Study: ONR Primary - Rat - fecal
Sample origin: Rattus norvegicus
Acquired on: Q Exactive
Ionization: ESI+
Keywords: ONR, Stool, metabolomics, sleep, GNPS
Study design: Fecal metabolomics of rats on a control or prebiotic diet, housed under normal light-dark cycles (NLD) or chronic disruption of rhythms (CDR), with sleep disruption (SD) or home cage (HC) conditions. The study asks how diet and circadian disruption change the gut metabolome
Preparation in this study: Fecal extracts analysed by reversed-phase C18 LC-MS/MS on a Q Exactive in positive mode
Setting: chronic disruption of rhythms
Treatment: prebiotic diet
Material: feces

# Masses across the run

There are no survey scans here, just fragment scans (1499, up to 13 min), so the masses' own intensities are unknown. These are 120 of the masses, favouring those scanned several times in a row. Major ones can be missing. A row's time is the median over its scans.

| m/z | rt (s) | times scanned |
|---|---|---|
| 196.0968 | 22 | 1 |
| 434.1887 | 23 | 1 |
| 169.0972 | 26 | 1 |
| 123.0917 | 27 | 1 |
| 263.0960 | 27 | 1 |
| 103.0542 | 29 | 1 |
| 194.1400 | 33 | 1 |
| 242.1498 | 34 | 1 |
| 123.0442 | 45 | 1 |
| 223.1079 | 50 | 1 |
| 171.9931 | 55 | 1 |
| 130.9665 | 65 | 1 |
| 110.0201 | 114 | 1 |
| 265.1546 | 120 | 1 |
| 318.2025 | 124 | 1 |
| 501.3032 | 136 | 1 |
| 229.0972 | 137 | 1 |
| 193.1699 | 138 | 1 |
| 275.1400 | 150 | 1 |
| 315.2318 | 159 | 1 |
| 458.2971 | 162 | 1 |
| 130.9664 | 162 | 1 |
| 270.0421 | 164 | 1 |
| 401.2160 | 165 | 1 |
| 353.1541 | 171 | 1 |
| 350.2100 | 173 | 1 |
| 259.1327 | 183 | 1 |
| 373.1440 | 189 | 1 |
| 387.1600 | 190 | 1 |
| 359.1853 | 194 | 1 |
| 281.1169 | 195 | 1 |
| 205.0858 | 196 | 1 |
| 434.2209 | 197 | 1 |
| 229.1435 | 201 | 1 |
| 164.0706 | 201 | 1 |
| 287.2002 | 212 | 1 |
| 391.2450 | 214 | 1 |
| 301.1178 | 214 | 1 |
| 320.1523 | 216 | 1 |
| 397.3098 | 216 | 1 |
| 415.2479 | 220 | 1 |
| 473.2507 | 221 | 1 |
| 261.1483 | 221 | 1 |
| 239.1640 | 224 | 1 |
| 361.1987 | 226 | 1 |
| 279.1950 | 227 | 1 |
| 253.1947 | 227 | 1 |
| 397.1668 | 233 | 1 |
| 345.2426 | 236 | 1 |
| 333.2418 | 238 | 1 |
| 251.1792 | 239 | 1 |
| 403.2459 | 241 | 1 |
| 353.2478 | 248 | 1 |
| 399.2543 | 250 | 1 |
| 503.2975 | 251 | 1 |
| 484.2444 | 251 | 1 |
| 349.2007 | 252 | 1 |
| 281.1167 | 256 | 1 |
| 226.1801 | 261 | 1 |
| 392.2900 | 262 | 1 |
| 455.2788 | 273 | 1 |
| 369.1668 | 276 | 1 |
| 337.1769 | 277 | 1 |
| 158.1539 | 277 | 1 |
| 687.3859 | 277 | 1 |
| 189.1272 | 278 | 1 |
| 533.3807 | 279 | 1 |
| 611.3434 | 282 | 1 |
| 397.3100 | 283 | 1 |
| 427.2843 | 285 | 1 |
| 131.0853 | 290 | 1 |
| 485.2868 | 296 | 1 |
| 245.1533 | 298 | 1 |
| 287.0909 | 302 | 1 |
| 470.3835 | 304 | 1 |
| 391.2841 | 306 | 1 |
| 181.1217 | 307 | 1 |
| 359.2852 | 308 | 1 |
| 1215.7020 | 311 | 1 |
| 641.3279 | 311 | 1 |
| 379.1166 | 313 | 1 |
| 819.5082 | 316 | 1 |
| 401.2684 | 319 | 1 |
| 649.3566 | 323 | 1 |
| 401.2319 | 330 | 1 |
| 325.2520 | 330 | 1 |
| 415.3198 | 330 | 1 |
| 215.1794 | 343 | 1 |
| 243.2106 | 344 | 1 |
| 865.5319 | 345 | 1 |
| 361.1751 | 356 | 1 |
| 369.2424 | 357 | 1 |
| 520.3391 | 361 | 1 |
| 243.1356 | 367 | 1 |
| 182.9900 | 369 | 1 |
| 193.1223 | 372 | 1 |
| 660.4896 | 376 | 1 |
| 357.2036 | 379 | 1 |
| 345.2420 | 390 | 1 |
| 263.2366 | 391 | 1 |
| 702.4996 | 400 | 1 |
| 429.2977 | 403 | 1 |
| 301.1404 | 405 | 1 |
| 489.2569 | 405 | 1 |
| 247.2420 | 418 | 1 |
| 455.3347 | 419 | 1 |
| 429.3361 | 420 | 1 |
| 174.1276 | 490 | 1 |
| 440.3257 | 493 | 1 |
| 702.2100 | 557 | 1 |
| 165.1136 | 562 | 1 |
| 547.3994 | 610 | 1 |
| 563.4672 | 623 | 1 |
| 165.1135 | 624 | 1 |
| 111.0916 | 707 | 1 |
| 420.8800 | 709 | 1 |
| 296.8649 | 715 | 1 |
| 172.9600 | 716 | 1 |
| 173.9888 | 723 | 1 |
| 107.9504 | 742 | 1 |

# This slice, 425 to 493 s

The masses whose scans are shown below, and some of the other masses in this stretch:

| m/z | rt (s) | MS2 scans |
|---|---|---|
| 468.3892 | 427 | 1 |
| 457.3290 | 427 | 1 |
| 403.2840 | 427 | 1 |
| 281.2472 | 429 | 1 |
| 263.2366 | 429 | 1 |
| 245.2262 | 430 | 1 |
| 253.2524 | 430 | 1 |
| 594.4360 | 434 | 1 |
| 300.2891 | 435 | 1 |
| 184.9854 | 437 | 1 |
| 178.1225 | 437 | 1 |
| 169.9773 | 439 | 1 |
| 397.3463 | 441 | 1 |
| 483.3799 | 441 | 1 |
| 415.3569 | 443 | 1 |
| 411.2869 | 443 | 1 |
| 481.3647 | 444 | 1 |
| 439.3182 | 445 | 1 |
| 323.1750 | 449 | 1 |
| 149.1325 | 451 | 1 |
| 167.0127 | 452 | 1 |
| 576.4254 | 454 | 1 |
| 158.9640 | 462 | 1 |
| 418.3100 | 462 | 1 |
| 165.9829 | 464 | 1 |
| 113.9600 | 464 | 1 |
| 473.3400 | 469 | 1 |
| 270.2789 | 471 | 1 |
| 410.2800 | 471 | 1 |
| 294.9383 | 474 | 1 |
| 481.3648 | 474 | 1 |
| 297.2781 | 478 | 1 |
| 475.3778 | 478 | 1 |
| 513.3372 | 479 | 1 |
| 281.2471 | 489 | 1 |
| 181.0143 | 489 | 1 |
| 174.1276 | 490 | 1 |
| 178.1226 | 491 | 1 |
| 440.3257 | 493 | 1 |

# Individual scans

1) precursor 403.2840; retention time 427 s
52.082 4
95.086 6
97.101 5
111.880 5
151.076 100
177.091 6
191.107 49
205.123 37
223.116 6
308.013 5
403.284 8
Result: Ion formula C25H39O4+; adduct and structure open.
Assigned peaks: 95.086 C7H11+ | 97.101 C7H13+ | 151.076 C9H11O2+ | 177.091 C11H13O2+ | 191.107 C12H15O2+ | 205.123 C13H17O2+ | 403.284 precursor

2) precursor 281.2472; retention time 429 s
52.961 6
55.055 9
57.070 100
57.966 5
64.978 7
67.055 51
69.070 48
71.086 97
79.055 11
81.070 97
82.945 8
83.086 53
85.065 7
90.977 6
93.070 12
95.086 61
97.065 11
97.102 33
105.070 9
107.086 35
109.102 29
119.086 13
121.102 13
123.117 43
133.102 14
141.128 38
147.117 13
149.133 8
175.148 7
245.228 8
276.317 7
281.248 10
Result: Ion formula C18H33O2+; adduct and structure open. Class: Fatty Acyls.
Assigned peaks: 55.055 C4H7+ | 57.070 C4H9+ | 67.055 C5H7+ | 69.070 C5H9+ | 71.086 C5H11+ | 79.055 C6H7+ | 81.070 C6H9+ | 83.086 C6H11+ | 85.065 C5H9O+ | 93.070 C7H9+ | 95.086 C7H11+ | 97.065 C6H9O+ | 97.102 C7H13+ | 105.070 C8H9+ | 107.086 C8H11+ | 109.102 C8H13+ | 119.086 C9H11+ | 121.102 C9H13+ | 123.117 C9H15+ | 133.102 C10H13+ | 141.128 C9H17O+ | 147.117 C11H15+ | 149.133 C11H17+ | 281.248 precursor

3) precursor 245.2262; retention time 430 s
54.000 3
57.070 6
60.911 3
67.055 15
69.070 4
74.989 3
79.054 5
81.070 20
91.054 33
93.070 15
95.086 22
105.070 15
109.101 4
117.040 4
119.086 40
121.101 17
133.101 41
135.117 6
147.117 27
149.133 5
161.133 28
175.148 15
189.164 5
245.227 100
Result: Ion formula C18H29+; adduct and structure open.
Assigned peaks: 57.070 C4H9+ | 67.055 C5H7+ | 69.070 C5H9+ | 79.054 C6H7+ | 81.070 C6H9+ | 91.054 C7H7+ | 93.070 C7H9+ | 95.086 C7H11+ | 105.070 C8H9+ | 109.101 C8H13+ | 119.086 C9H11+ | 121.101 C9H13+ | 133.101 C10H13+ | 135.117 C10H15+ | 147.117 C11H15+ loss of C7H14 | 149.133 C11H17+ loss of C7H12 | 161.133 C12H17+ loss of C6H12 | 175.148 C13H19+ loss of C5H10 | 189.164 C14H21+ loss of C4H8 | 245.227 precursor

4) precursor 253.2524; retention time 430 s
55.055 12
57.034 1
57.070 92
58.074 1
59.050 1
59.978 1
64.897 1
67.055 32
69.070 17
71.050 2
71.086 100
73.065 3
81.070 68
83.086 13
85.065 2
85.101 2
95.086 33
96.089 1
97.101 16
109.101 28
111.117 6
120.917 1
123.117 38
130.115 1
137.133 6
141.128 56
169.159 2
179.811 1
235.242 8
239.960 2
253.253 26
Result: Ion formula C17H33O+; adduct and structure open. Class: Fatty Acyls.
Assigned peaks: 55.055 C4H7+ | 57.070 C4H9+ | 67.055 C5H7+ | 69.070 C5H9+ | 71.086 C5H11+ | 81.070 C6H9+ | 83.086 C6H11+ | 95.086 C7H11+ | 97.101 C7H13+ | 109.101 C8H13+ | 111.117 C8H15+ | 123.117 C9H15+ | 137.133 C10H17+ | 141.128 C9H17O+ | 235.242 C17H31+ loss of H2O | 253.253 precursor

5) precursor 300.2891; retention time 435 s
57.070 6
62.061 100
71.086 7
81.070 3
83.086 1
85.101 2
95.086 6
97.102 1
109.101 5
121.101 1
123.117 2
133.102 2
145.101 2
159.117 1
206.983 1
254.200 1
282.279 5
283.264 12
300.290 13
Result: Neutral formula C18H37NO2 ([M+H]+); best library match Palmitoylethanolamide, SMILES CCCCCCCCCCCCCCCC(=O)NCCO. Lipid shorthand: NAE 16:0. Chain, branch and double-bond positions are not determined. (Carboximidic acids and derivatives).
Assigned peaks: 57.070 C4H9+ | 62.061 C2H8NO+ | 71.086 C5H11+ | 81.070 C6H9+ | 83.086 C6H11+ | 85.101 C6H13+ | 95.086 C7H11+ | 97.102 C7H13+ | 109.101 C8H13+ | 123.117 C9H15+ | 282.279 C18H36NO+ loss of H2O | 283.264 C18H35O2+ loss of NH3 | 300.290 precursor

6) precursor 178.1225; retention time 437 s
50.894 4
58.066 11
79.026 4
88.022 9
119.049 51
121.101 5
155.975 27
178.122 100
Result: Ion formula C11H16NO+; adduct and structure open.
Assigned peaks: 58.066 C3H8N+ | 119.049 C8H7O+ loss of C3H9N | 121.101 C9H13+ loss of C2H3NO | 178.122 precursor
Chance of each structure for C11H16NO [M]+: trimethyl(phenacyl)azanium, C[N+](C)(C)CC(=O)c1ccccc1, p=23% | (3-formylphenyl)methyl-trimethylazanium, C[N+](C)(C)Cc1cccc(C=O)c1, p=18% | (2-formylphenyl)methyl-trimethylazanium, C[N+](C)(C)Cc1ccccc1C=O, p=17% | (4-formylphenyl)methyl-trimethylazanium, C[N+](C)(C)Cc1ccc(C=O)cc1, p=4% | not listed, p=38%

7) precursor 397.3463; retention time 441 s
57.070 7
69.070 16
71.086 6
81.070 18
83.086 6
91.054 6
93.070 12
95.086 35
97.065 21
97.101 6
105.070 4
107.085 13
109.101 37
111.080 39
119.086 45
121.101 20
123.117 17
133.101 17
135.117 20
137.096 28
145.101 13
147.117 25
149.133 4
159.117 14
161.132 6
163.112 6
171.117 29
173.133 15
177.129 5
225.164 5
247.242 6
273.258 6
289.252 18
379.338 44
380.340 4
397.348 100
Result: Ion formula C28H45O+; adduct and structure open. Class: Steroids and steroid derivatives.
Assigned peaks: 57.070 C4H9+ | 69.070 C5H9+ | 71.086 C5H11+ | 81.070 C6H9+ | 83.086 C6H11+ | 91.054 C7H7+ | 93.070 C7H9+ | 95.086 C7H11+ | 97.065 C6H9O+ | 97.101 C7H13+ | 105.070 C8H9+ | 107.085 C8H11+ | 109.101 C8H13+ | 111.080 C7H11O+ | 119.086 C9H11+ | 121.101 C9H13+ | 123.117 C9H15+ | 133.101 C10H13+ | 135.117 C10H15+ | 137.096 C9H13O+ | 145.101 C11H13+ | 147.117 C11H15+ | 149.133 C11H17+ | 159.117 C12H15+ | 161.132 C12H17+ | 163.112 C11H15O+ | 171.117 C13H15+ | 173.133 C13H17+ | 177.129 C12H17O+ | 225.164 C17H21+ | 247.242 C18H31+ | 273.258 C20H33+ | 289.252 C20H33O+ | 379.338 C28H43+ loss of H2O | 397.348 precursor

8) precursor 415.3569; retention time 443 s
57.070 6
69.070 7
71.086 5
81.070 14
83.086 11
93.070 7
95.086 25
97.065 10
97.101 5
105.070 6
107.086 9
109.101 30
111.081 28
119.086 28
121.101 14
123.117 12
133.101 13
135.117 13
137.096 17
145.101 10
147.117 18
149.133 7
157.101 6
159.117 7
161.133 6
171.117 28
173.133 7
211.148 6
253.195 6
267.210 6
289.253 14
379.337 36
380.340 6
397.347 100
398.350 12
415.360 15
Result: C28H47O2+; most likely C28H46O2 as [M+H]+. No structure assigned.
Assigned peaks: 57.070 C4H9+ | 69.070 C5H9+ | 71.086 C5H11+ | 81.070 C6H9+ | 83.086 C6H11+ | 93.070 C7H9+ | 95.086 C7H11+ | 97.065 C6H9O+ | 97.101 C7H13+ | 105.070 C8H9+ | 107.086 C8H11+ | 109.101 C8H13+ | 111.081 C7H11O+ | 119.086 C9H11+ | 121.101 C9H13+ | 123.117 C9H15+ | 133.101 C10H13+ | 135.117 C10H15+ | 137.096 C9H13O+ | 145.101 C11H13+ | 147.117 C11H15+ | 149.133 C11H17+ | 157.101 C12H13+ | 159.117 C12H15+ | 161.133 C12H17+ | 171.117 C13H15+ | 173.133 C13H17+ | 211.148 C16H19+ | 289.253 C20H33O+ | 379.337 C28H43+ loss of 2 H2O | 397.347 C28H45O+ loss of H2O | 415.360 precursor
Chance of each structure for C28H46O2 [M+H]+: C=C1C(=C(C)C=C2CCCC3(C)C2CCC3C(C)CCCC(C)C)CC(O)CC1O, p=19% | C=C1C(=CC=C2CCCC3(C)C2CCC3C(C)CCCC(C)C)CC(O)C(C)C1O, p=8% | CC(C)CCCC(C)C1CC(=O)C2(C)C3=CCC4CC(O)CCC4(C)C3CCC12C, p=6% | C=C1C(=CC=C2CCCC3(C)C2CCC3C(C)CCCC(C)(C)O)CC(O)CC1C, p=5% | C=C1CC(C)C(O)(O)CC1=CC=C1CCCC2(C)C1CCC2C(C)CCCC(C)C, p=5% | not listed, p=57%

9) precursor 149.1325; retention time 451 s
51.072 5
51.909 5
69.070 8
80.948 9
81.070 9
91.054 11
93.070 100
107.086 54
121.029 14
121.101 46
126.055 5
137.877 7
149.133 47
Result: Ion formula C11H17+; adduct and structure open.
Assigned peaks: 69.070 C5H9+ loss of C6H8 | 81.070 C6H9+ loss of C5H8 | 91.054 C7H7+ loss of C4H10 | 93.070 C7H9+ loss of C4H8 | 107.086 C8H11+ loss of C3H6 | 121.101 C9H13+ loss of C2H4 | 149.133 precursor

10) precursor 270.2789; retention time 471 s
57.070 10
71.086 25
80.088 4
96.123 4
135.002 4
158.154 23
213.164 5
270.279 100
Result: C17H36NO+; most likely C17H35NO as [M+H]+. No structure assigned.
Assigned peaks: 57.070 C4H9+ | 71.086 C5H11+ | 158.154 C9H20NO+ | 270.279 precursor
Chance of each structure for C17H35NO [M+H]+: N,N-bis(2-ethylhexyl)formamide, CCCCC(CC)CN(C=O)CC(CC)CCCC, p=28% | N,N-dioctylformamide, CCCCCCCCN(C=O)CCCCCCCC, p=6% | N-octylnonanamide, CCCCCCCCNC(=O)CCCCCCCC, p=4% | not listed, p=62%

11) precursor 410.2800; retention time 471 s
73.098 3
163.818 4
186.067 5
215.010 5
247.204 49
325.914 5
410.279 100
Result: C25H36N3O2+; most likely C25H35N3O2 as [M+H]+. No structure assigned.
Assigned peaks: 186.067 C10H8N3O+ | 247.204 C15H25N3+• | 410.279 precursor
Chance of each structure for C25H35N3O2 [M+H]+: Zuranolone, CC1(O)CCC2C(CCC3C2CCC2(C)C(C(=O)Cn4cc(C#N)cn4)CCC32)C1, p=14% | not listed, p=86%

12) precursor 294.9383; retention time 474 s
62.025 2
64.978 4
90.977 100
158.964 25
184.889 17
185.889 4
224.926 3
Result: Reads as salt cluster ion.

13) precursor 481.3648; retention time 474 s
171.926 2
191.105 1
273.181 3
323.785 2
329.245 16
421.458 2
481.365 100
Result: Best ion formula, uncertain: C30H50NaO3+. A better scan would help confirm this.
Assigned peaks: 191.105 C10H16NaO2+ | 329.245 C20H34NaO2+ | 481.365 precursor

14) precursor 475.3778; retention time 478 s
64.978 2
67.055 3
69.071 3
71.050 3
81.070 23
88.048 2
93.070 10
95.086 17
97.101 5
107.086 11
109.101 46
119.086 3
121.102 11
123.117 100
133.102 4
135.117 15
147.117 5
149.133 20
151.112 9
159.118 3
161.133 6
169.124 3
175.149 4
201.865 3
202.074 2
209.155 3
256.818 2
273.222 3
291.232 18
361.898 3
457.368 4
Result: Ion formula C30H51O4+; adduct and structure open.
Assigned peaks: 81.070 C6H9+ | 93.070 C7H9+ | 95.086 C7H11+ | 97.101 C7H13+ | 107.086 C8H11+ | 109.101 C8H13+ | 121.102 C9H13+ | 123.117 C9H15+ | 133.102 C10H13+ | 135.117 C10H15+ | 147.117 C11H15+ | 149.133 C11H17+ | 151.112 C10H15O+ | 161.133 C12H17+ | 291.232 C19H31O2+

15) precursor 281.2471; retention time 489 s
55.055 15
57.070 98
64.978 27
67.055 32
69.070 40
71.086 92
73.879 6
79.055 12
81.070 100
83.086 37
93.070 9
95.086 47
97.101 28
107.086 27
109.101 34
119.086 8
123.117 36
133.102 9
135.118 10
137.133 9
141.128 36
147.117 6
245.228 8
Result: Ion formula C18H33O2+; adduct and structure open. Class: Fatty Acyls.
Assigned peaks: 55.055 C4H7+ | 57.070 C4H9+ | 67.055 C5H7+ | 69.070 C5H9+ | 71.086 C5H11+ | 79.055 C6H7+ | 81.070 C6H9+ | 83.086 C6H11+ | 93.070 C7H9+ | 95.086 C7H11+ | 97.101 C7H13+ | 107.086 C8H11+ | 109.101 C8H13+ | 119.086 C9H11+ | 123.117 C9H15+ | 133.102 C10H13+ | 135.118 C10H15+ | 137.133 C10H17+ | 141.128 C9H17O+ | 147.117 C11H15+

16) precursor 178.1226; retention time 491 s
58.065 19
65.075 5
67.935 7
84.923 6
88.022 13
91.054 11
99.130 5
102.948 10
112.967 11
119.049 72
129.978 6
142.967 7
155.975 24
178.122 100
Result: Ion formula C11H16NO+; adduct and structure open.
Assigned peaks: 58.065 C3H8N+ | 91.054 C7H7+ loss of C4H9NO | 119.049 C8H7O+ loss of C3H9N | 178.122 precursor
Chance of each structure for C11H16NO [M]+: trimethyl(phenacyl)azanium, C[N+](C)(C)CC(=O)c1ccccc1, p=23% | (3-formylphenyl)methyl-trimethylazanium, C[N+](C)(C)Cc1cccc(C=O)c1, p=18% | (2-formylphenyl)methyl-trimethylazanium, C[N+](C)(C)Cc1ccccc1C=O, p=17% | (4-formylphenyl)methyl-trimethylazanium, C[N+](C)(C)Cc1ccc(C=O)cc1, p=4% | not listed, p=38%

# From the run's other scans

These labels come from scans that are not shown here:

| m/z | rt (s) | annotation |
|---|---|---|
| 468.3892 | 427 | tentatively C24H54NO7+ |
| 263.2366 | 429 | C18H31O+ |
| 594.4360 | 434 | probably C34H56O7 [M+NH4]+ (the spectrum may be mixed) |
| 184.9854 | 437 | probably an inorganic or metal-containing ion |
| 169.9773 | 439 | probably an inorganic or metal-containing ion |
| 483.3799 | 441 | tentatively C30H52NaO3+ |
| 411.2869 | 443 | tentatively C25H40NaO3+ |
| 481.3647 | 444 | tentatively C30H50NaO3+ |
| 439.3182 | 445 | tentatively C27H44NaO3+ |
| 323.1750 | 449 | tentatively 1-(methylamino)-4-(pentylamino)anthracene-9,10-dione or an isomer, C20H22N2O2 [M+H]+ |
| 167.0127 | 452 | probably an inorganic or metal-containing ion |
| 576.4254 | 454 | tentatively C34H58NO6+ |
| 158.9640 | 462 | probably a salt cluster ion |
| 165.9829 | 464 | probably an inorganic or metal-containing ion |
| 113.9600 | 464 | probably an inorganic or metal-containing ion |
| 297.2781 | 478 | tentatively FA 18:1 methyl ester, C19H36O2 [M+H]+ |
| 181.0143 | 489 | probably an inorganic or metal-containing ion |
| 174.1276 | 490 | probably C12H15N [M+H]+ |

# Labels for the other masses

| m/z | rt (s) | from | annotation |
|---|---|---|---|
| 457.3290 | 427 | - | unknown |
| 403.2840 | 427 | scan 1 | C25H39O4+ |
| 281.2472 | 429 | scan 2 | C18H33O2+ |
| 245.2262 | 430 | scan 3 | C18H29+ |
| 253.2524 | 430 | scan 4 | C17H33O+ |
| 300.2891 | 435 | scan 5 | putatively Palmitoylethanolamide or an isomer, C18H37NO2 [M+H]+ |
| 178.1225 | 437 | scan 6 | C11H16NO+ |
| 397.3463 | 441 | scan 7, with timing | probably [M+H-H2O]+ of the molecule that gives 415.3569 (C28H46O2) |
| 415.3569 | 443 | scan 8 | probably C28H46O2 [M+H]+ |
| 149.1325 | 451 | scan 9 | C11H17+ |
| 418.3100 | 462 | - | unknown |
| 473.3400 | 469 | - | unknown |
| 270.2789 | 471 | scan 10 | probably C17H35NO [M+H]+ |
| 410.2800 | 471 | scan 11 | probably C25H35N3O2 [M+H]+ |
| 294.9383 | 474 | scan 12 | probably a salt cluster ion |
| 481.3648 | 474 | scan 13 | tentatively C30H50NaO3+ |
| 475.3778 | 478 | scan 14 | C30H51O4+ |
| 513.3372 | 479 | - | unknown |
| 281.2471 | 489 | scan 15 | C18H33O2+ |
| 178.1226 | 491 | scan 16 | C11H16NO+ |
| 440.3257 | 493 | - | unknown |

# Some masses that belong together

- At 443 s, 2 masses probably come from one molecule, C28H46O2: 415.3569 [M+H]+ and 397.3463 [M+H-H2O]+.